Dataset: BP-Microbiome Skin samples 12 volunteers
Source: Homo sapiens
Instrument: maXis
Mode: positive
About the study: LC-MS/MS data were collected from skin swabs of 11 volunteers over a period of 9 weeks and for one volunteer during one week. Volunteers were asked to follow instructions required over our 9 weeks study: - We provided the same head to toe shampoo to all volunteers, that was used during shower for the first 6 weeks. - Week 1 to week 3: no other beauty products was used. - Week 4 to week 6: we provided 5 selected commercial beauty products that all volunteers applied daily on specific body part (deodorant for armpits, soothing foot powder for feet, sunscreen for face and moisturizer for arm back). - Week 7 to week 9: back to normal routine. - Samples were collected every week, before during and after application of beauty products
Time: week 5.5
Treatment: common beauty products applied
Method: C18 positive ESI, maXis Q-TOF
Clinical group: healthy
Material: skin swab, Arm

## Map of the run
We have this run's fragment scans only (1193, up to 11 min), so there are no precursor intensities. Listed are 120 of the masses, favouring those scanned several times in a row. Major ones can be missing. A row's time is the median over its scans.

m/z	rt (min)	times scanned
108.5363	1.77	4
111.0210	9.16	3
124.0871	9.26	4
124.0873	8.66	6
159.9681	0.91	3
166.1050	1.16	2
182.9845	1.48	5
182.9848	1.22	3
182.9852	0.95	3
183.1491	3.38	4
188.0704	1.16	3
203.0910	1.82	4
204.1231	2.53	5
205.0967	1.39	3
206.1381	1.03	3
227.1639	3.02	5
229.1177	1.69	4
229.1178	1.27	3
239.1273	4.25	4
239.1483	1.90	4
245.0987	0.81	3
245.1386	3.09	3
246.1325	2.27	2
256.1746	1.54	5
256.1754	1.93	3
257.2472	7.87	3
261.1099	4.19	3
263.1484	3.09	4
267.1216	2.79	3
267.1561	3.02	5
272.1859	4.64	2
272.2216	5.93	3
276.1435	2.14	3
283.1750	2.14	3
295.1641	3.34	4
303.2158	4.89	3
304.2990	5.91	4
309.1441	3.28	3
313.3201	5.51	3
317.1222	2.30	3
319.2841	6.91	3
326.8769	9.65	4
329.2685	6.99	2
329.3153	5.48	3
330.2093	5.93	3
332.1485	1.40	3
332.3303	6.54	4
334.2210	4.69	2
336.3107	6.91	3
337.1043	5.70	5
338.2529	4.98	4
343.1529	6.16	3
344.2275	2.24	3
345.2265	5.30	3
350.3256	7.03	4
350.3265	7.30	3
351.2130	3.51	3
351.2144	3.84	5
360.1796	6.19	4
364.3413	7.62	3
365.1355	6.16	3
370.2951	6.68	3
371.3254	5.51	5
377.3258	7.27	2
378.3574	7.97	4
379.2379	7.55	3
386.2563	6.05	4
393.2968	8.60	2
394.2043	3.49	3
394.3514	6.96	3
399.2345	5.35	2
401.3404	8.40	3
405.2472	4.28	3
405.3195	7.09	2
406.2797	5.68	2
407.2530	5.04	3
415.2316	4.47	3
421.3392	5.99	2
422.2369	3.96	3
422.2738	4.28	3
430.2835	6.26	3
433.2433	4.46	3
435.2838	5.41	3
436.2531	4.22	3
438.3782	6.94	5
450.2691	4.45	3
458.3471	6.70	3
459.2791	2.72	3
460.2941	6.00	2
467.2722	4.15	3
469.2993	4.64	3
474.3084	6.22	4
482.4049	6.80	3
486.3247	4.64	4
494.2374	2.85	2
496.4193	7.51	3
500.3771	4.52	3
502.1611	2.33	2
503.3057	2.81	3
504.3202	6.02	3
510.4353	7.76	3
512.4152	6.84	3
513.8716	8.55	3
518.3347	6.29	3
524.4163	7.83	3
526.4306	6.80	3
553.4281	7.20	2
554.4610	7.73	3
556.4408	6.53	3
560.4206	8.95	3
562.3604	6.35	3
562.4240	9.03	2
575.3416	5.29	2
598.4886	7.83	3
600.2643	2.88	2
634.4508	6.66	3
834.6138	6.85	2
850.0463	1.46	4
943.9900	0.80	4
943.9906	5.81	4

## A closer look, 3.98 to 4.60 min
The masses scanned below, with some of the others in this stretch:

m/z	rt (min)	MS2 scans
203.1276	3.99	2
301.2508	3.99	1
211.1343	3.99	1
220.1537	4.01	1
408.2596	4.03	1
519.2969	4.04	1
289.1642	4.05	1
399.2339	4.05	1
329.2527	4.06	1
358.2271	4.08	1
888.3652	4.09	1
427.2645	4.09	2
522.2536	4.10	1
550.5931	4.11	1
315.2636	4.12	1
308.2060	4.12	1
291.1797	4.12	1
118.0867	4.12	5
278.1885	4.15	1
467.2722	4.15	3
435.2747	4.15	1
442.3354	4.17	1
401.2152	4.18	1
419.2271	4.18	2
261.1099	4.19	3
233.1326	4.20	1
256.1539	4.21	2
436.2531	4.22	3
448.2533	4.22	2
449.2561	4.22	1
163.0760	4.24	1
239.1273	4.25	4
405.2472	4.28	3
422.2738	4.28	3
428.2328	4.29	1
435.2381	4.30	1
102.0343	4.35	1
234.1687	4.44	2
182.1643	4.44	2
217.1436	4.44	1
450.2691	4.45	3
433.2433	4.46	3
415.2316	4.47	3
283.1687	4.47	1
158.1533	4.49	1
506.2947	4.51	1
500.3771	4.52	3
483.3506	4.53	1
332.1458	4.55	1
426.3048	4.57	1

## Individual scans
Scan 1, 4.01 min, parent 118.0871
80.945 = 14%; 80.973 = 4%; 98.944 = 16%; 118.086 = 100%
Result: The ion is C5H12NO2+. This scan alone may not settle the call.

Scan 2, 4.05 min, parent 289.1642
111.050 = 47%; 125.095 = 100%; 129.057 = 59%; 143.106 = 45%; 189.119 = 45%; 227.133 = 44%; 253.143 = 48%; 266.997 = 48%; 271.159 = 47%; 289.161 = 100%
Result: Precursor loses 2 H2O to 253.143, C6H10O4 to 143.106.

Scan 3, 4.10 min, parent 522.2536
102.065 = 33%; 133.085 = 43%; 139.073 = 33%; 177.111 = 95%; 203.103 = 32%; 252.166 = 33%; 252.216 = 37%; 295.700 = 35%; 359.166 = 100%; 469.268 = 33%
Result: Fragments with one fitting formula: 102.065 C3H8N3O+.

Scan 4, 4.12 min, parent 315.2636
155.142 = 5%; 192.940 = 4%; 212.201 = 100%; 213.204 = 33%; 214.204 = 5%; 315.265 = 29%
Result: The ion is C17H35N2O3+. This scan alone may not settle the call.
Peak assignments:
  m/z 155.142 C10H19O+ loss of C7H16N2O2
  m/z 212.201 C13H26NO+ loss of C4H9NO2
  m/z 315.265 precursor
Ranked candidates for C17H34N2O3 [M+H]+:
  2-[3-(decanoylamino)propyl-dimethylazaniumyl]acetate, CCCCCCCCCC(=O)NCCC[N+](C)(C)CC(=O)[O-] 0.48
  other 0.52

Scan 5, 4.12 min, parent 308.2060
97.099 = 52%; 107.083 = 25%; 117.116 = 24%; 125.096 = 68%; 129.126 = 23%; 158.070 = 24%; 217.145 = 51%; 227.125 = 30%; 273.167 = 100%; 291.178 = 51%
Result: Best ion formula, uncertain: C14H30NO6+. This scan alone may not settle the call.
Peak assignments:
  m/z 125.096 C8H13O+
  m/z 217.145 C11H21O4+ loss of C3H9NO2
  m/z 273.167 C14H25O5+ loss of H2O + NH3
  m/z 291.178 C14H27O6+ loss of NH3

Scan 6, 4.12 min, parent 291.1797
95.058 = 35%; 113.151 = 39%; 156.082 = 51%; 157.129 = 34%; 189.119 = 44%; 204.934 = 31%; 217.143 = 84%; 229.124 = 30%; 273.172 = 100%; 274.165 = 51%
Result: Best ion formula, uncertain: C14H27O6+. This scan alone may not settle the call. Some main peaks are unassigned, so the spectrum may be mixed.

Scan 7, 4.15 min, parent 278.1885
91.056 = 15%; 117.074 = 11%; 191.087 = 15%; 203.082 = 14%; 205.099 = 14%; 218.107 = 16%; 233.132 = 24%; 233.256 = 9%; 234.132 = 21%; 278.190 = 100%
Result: Best ion formula, uncertain: C20H24N+.

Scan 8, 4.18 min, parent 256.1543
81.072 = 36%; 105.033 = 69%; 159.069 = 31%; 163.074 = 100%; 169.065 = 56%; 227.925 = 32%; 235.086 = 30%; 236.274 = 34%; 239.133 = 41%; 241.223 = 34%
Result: The ion is C13H22NO4+. This scan alone may not settle the call. Some main peaks are unassigned, so the spectrum may be mixed.

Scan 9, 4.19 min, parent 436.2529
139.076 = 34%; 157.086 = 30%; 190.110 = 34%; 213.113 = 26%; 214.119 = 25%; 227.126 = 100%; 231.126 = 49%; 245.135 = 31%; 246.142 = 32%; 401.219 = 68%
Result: The ion is C20H38NO9+. This scan alone may not settle the call.

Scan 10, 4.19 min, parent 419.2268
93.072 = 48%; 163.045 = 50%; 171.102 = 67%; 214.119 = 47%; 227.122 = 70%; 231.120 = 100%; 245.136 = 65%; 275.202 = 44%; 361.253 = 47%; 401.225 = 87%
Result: Best ion formula, uncertain: C20H35O9+. This scan alone may not settle the call. Some main peaks are unassigned, so the spectrum may be mixed.

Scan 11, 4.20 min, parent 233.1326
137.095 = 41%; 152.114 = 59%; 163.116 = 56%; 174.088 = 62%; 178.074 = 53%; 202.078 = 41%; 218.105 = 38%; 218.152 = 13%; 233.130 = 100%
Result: Best ion formula, uncertain: C18H17+. This scan alone may not settle the call. Some main peaks are unassigned, so the spectrum may be mixed.

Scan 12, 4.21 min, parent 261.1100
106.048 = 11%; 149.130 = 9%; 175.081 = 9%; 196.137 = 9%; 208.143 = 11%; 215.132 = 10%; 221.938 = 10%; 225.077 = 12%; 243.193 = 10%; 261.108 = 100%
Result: Best ion formula, uncertain: C13H18NaO4+. This scan alone may not settle the call.

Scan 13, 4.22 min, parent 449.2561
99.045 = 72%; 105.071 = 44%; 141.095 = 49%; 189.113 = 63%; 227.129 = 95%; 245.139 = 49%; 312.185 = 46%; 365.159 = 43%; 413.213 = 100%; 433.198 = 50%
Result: Best ion formula, uncertain: C20H42NaO7S+. This spectrum alone may not be enough to confirm it.

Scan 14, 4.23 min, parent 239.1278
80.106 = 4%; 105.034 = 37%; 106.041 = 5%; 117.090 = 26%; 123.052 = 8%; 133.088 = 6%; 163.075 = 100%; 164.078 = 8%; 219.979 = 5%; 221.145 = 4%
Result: C13H19O4+; most likely C13H18O4 as [M+H]+. No structure assigned. This scan alone may not settle the call.
Peak assignments:
  m/z 105.034 C7H5O+ loss of C6H14O3
  m/z 117.090 C6H13O2+ loss of C7H6O2
  m/z 163.075 C10H11O2+ loss of C3H8O2
Ranked candidates for C13H18O4 [M+H]+:
  1-(2-hydroxypropoxy)propan-2-yl benzoate, CC(O)COCC(C)OC(=O)c1ccccc1 0.31
  1-(1-hydroxypropan-2-yloxy)propan-2-yl benzoate, CC(CO)OCC(C)OC(=O)c1ccccc1 0.07
  other 0.62

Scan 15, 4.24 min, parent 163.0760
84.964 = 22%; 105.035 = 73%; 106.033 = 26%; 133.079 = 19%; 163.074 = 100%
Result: The ion is C10H11O2+. This scan alone may not settle the call.

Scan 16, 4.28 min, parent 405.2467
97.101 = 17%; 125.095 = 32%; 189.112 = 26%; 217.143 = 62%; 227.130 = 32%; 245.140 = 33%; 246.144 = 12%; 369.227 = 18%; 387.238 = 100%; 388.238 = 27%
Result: Best ion formula, uncertain: C20H37O8+.
Peak assignments:
  m/z 97.101 C7H13+
  m/z 125.095 C8H13O+
  m/z 189.112 C9H17O4+
  m/z 217.143 C11H21O4+ loss of C9H16O4
  m/z 245.140 C12H21O5+ loss of C8H16O3
  m/z 369.227 C20H33O6+ loss of 2 H2O
  m/z 387.238 C20H35O7+ loss of H2O

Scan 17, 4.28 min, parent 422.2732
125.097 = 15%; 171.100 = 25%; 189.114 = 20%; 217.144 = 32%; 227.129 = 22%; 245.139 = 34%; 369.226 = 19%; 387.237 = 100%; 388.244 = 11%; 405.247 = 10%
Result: Best ion formula, uncertain: C20H40NO8+.
Peak assignments:
  m/z 125.097 C8H13O+
  m/z 171.100 C9H15O3+
  m/z 217.144 C11H21O4+
  m/z 227.129 C12H19O4+
  m/z 245.139 C12H21O5+ loss of C8H19NO3
  m/z 369.226 C20H33O6+ loss of 2 H2O + NH3
  m/z 387.237 C20H35O7+ loss of H2O + NH3
  m/z 405.247 C20H37O8+ loss of NH3

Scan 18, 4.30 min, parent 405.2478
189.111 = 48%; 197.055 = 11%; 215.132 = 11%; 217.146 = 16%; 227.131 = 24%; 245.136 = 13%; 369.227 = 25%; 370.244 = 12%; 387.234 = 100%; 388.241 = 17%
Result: Best ion formula, uncertain: C21H35F2O5+. This scan alone may not settle the call.
Peak assignments:
  m/z 189.111 C9H17O4+
  m/z 227.131 C9H20FO5+ loss of C12H15F
  m/z 387.234 C21H33F2O4+ loss of H2O
Ranked candidates for C21H34F2O5 [M+H]+:
  cobiprostone, CCC(C)CC(F)(F)C1(O)CCC2C(CC(=O)C2CCCCCCC(=O)O)O1 0.31
  other 0.69

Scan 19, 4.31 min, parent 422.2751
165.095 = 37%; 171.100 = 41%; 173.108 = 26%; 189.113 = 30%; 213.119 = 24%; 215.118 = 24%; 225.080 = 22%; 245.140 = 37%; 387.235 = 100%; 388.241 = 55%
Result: The ion is C20H40NO8+. This scan alone may not settle the call. Some main peaks are unassigned, so the spectrum may be mixed.

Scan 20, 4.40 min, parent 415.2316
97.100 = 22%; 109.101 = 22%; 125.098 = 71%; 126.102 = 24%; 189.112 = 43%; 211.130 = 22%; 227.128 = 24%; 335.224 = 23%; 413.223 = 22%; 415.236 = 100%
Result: Best ion formula, uncertain: C21H35O8+. This ion alone may not settle the call. Some main peaks are unassigned, so the spectrum may be mixed.

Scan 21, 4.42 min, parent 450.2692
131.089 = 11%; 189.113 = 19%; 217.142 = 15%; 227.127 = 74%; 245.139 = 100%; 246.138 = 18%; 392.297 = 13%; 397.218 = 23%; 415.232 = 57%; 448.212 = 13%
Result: Best ion formula, uncertain: C21H40NO9+.
Peak assignments:
  m/z 189.113 C9H17O4+
  m/z 217.142 C11H21O4+
  m/z 227.127 C12H19O4+
  m/z 245.139 C12H21O5+
  m/z 397.218 C21H33O7+ loss of 2 H2O + NH3
  m/z 415.232 C21H35O8+ loss of H2O + NH3

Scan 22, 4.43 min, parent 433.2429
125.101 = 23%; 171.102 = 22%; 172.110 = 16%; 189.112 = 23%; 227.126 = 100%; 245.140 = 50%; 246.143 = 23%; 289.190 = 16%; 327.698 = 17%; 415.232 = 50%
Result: Best ion formula, uncertain: C21H37O9+.
Peak assignments:
  m/z 171.102 C9H15O3+
  m/z 189.112 C9H17O4+
  m/z 227.126 C12H19O4+
  m/z 245.140 C12H21O5+ loss of C9H16O4
  m/z 415.232 C21H35O8+ loss of H2O

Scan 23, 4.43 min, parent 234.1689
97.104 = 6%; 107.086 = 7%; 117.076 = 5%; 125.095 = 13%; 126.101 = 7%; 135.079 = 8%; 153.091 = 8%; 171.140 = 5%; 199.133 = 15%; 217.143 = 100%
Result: [M+NH4]+ of C11H20O4; best candidate, uncertain: azelaic acid monoethyl ester, CCOC(=O)CCCCCCCC(=O)O.
Peak assignments:
  m/z 107.086 C8H11+
  m/z 125.095 C8H13O+
  m/z 135.079 C9H11O+
  m/z 153.091 C9H13O2+
  m/z 199.133 C11H19O3+ loss of H2O + NH3
  m/z 217.143 C11H21O4+ loss of NH3
Ranked candidates for C11H20O4 [M+NH4]+:
  azelaic acid monoethyl ester, CCOC(=O)CCCCCCCC(=O)O 0.66
  other 0.34

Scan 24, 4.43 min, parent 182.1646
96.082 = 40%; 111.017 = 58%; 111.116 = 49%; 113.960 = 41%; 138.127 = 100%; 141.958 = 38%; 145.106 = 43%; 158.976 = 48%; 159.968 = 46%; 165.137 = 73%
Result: Best ion formula, uncertain: C10H20N3+. This scan alone may not settle the call. Some main peaks are unassigned, so the spectrum may be mixed.

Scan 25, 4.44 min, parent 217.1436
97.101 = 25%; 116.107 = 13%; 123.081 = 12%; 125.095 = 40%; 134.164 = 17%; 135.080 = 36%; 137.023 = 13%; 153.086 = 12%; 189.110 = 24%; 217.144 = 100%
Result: Elutes with scan 23, and the two masses fit one molecule, C11H20O4, as [M+NH4]+ there and [M+H]+ here. [M+H]+ of C11H20O4; best candidate, uncertain: azelaic acid monoethyl ester, CCOC(=O)CCCCCCCC(=O)O.

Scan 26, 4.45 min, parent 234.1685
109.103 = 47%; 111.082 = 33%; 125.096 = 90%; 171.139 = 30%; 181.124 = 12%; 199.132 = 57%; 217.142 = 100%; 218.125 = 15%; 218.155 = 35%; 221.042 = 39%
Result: [M+NH4]+ of C11H20O4; best candidate, uncertain: azelaic acid monoethyl ester, CCOC(=O)CCCCCCCC(=O)O. This scan alone may not settle the call.
Peak assignments:
  m/z 125.096 C8H13O+
  m/z 171.139 C10H19O2+ loss of CH5NO2
  m/z 181.124 C11H17O2+ loss of 2 H2O + NH3
  m/z 199.132 C11H19O3+ loss of H2O + NH3
  m/z 217.142 C11H21O4+ loss of NH3
Ranked candidates for C11H20O4 [M+NH4]+:
  azelaic acid monoethyl ester, CCOC(=O)CCCCCCCC(=O)O 0.62
  other 0.38

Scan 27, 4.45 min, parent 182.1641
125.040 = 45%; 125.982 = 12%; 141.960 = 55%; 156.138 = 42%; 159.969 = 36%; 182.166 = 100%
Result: Best ion formula, uncertain: C10H20N3+. This scan alone may not settle the call. Some main peaks are unassigned, so the spectrum may be mixed.

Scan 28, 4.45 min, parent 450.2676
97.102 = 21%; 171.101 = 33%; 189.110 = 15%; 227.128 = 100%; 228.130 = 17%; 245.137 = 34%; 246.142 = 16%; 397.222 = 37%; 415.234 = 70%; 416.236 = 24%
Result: Best ion formula, uncertain: C21H40NO9+.
Peak assignments:
  m/z 97.102 C7H13+
  m/z 171.101 C9H15O3+
  m/z 227.128 C12H19O4+
  m/z 245.137 C12H21O5+
  m/z 397.222 C21H33O7+ loss of 2 H2O + NH3
  m/z 415.234 C21H35O8+ loss of H2O + NH3

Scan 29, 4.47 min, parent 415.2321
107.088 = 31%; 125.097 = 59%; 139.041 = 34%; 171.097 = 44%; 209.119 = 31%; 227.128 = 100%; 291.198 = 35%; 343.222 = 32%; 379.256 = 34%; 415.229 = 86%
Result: The ion is C21H35O8+. This ion alone may not settle the call. Some main peaks are unassigned, so the spectrum may be mixed.

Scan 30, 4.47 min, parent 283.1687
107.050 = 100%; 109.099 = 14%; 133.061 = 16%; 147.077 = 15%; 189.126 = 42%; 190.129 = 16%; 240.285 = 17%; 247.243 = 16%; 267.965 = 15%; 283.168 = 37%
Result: Best ion formula, uncertain: C19H23O2+. This scan alone may not settle the call. Some main peaks are unassigned, so the spectrum may be mixed.

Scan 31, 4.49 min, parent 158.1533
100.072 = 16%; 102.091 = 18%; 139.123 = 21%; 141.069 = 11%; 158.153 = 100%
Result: Best ion formula, uncertain: C9H20NO+. This scan alone may not settle the call.

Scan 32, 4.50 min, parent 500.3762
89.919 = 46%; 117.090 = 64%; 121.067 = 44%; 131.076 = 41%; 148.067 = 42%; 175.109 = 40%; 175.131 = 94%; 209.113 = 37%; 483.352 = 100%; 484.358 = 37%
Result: Precursor loses NH3 to 483.352.

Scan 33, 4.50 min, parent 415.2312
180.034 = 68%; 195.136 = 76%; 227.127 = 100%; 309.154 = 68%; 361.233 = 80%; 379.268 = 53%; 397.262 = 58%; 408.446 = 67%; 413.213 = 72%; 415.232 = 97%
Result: Best ion formula, uncertain: C21H35O8+. Possibly formed in the source. Some main peaks are unassigned, so the spectrum may be mixed.

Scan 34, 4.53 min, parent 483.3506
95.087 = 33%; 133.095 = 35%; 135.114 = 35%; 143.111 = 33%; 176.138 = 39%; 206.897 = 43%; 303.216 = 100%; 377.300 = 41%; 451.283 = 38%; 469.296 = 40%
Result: Best ion formula, uncertain: C24H51O9+. This scan alone may not settle the call. Some main peaks are unassigned, so the spectrum may be mixed.

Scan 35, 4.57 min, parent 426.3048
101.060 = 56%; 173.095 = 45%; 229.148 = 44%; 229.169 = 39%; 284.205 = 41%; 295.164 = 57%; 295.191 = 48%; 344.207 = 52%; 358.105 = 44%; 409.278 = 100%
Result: Candidate ion formulas, none certain: C20H44NO8+ 0.21. Precursor loses NH3 to 409.278.

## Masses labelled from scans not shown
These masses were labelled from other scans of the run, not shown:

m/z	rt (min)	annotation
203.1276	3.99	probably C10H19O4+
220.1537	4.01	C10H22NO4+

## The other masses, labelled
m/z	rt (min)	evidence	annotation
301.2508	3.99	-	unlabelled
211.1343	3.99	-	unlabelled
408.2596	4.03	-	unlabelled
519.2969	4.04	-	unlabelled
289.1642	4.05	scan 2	unlabelled
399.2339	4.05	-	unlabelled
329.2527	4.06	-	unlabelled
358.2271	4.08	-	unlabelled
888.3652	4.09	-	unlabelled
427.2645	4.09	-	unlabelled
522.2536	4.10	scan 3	unlabelled
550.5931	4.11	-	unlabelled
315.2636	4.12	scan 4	probably C17H35N2O3+
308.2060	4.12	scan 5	tentatively C14H30NO6+
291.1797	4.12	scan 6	tentatively C14H27O6+ (the spectrum may be mixed)
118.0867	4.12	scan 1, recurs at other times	probably C5H12NO2+ (perhaps background, or a peak's tail)
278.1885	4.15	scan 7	tentatively C20H24N+
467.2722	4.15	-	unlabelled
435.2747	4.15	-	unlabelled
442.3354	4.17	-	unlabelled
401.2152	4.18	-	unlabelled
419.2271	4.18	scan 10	tentatively C20H35O9+ (the spectrum may be mixed)
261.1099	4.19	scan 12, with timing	probably [M+Na]+ of the molecule that gives 239.1273 (C13H18O4)
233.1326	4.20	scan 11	tentatively C18H17+ (the spectrum may be mixed)
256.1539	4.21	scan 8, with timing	probably [M+NH4]+ of the molecule that gives 239.1273 (C13H18O4)
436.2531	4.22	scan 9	probably C20H38NO9+
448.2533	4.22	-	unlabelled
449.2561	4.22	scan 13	tentatively C20H42NaO7S+
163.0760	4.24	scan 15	probably C10H11O2+
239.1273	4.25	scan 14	probably C13H18O4 [M+H]+
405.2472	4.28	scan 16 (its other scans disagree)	tentatively C20H37O8+
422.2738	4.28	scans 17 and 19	tentatively C20H40NO8+
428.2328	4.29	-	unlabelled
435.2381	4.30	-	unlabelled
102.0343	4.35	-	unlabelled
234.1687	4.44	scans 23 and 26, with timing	probably [M+NH4]+ of the molecule that gives 217.1436 (tentatively azelaic acid monoethyl ester)
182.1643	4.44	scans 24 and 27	tentatively C10H20N3+ (the spectrum may be mixed)
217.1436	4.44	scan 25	tentatively azelaic acid monoethyl ester, C11H20O4 [M+H]+
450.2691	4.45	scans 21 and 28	tentatively C21H40NO9+
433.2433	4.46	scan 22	tentatively C21H37O9+
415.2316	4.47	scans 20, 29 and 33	tentatively C21H35O8+ (the spectrum may be mixed)
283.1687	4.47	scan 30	tentatively C19H23O2+ (the spectrum may be mixed)
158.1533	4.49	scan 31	tentatively C9H20NO+
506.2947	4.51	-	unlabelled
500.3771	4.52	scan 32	unlabelled
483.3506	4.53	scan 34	tentatively C24H51O9+ (the spectrum may be mixed)
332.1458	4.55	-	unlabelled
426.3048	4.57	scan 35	unlabelled

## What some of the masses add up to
- At 4.25 min, 3 masses probably come from one molecule, C13H18O4: 239.1273 [M+H]+, 261.1099 [M+Na]+ and 256.1539 [M+NH4]+.
- At 4.44 min, 2 masses probably come from one molecule, tentatively azelaic acid monoethyl ester (C11H20O4): 217.1436 [M+H]+ and 234.1687 [M+NH4]+.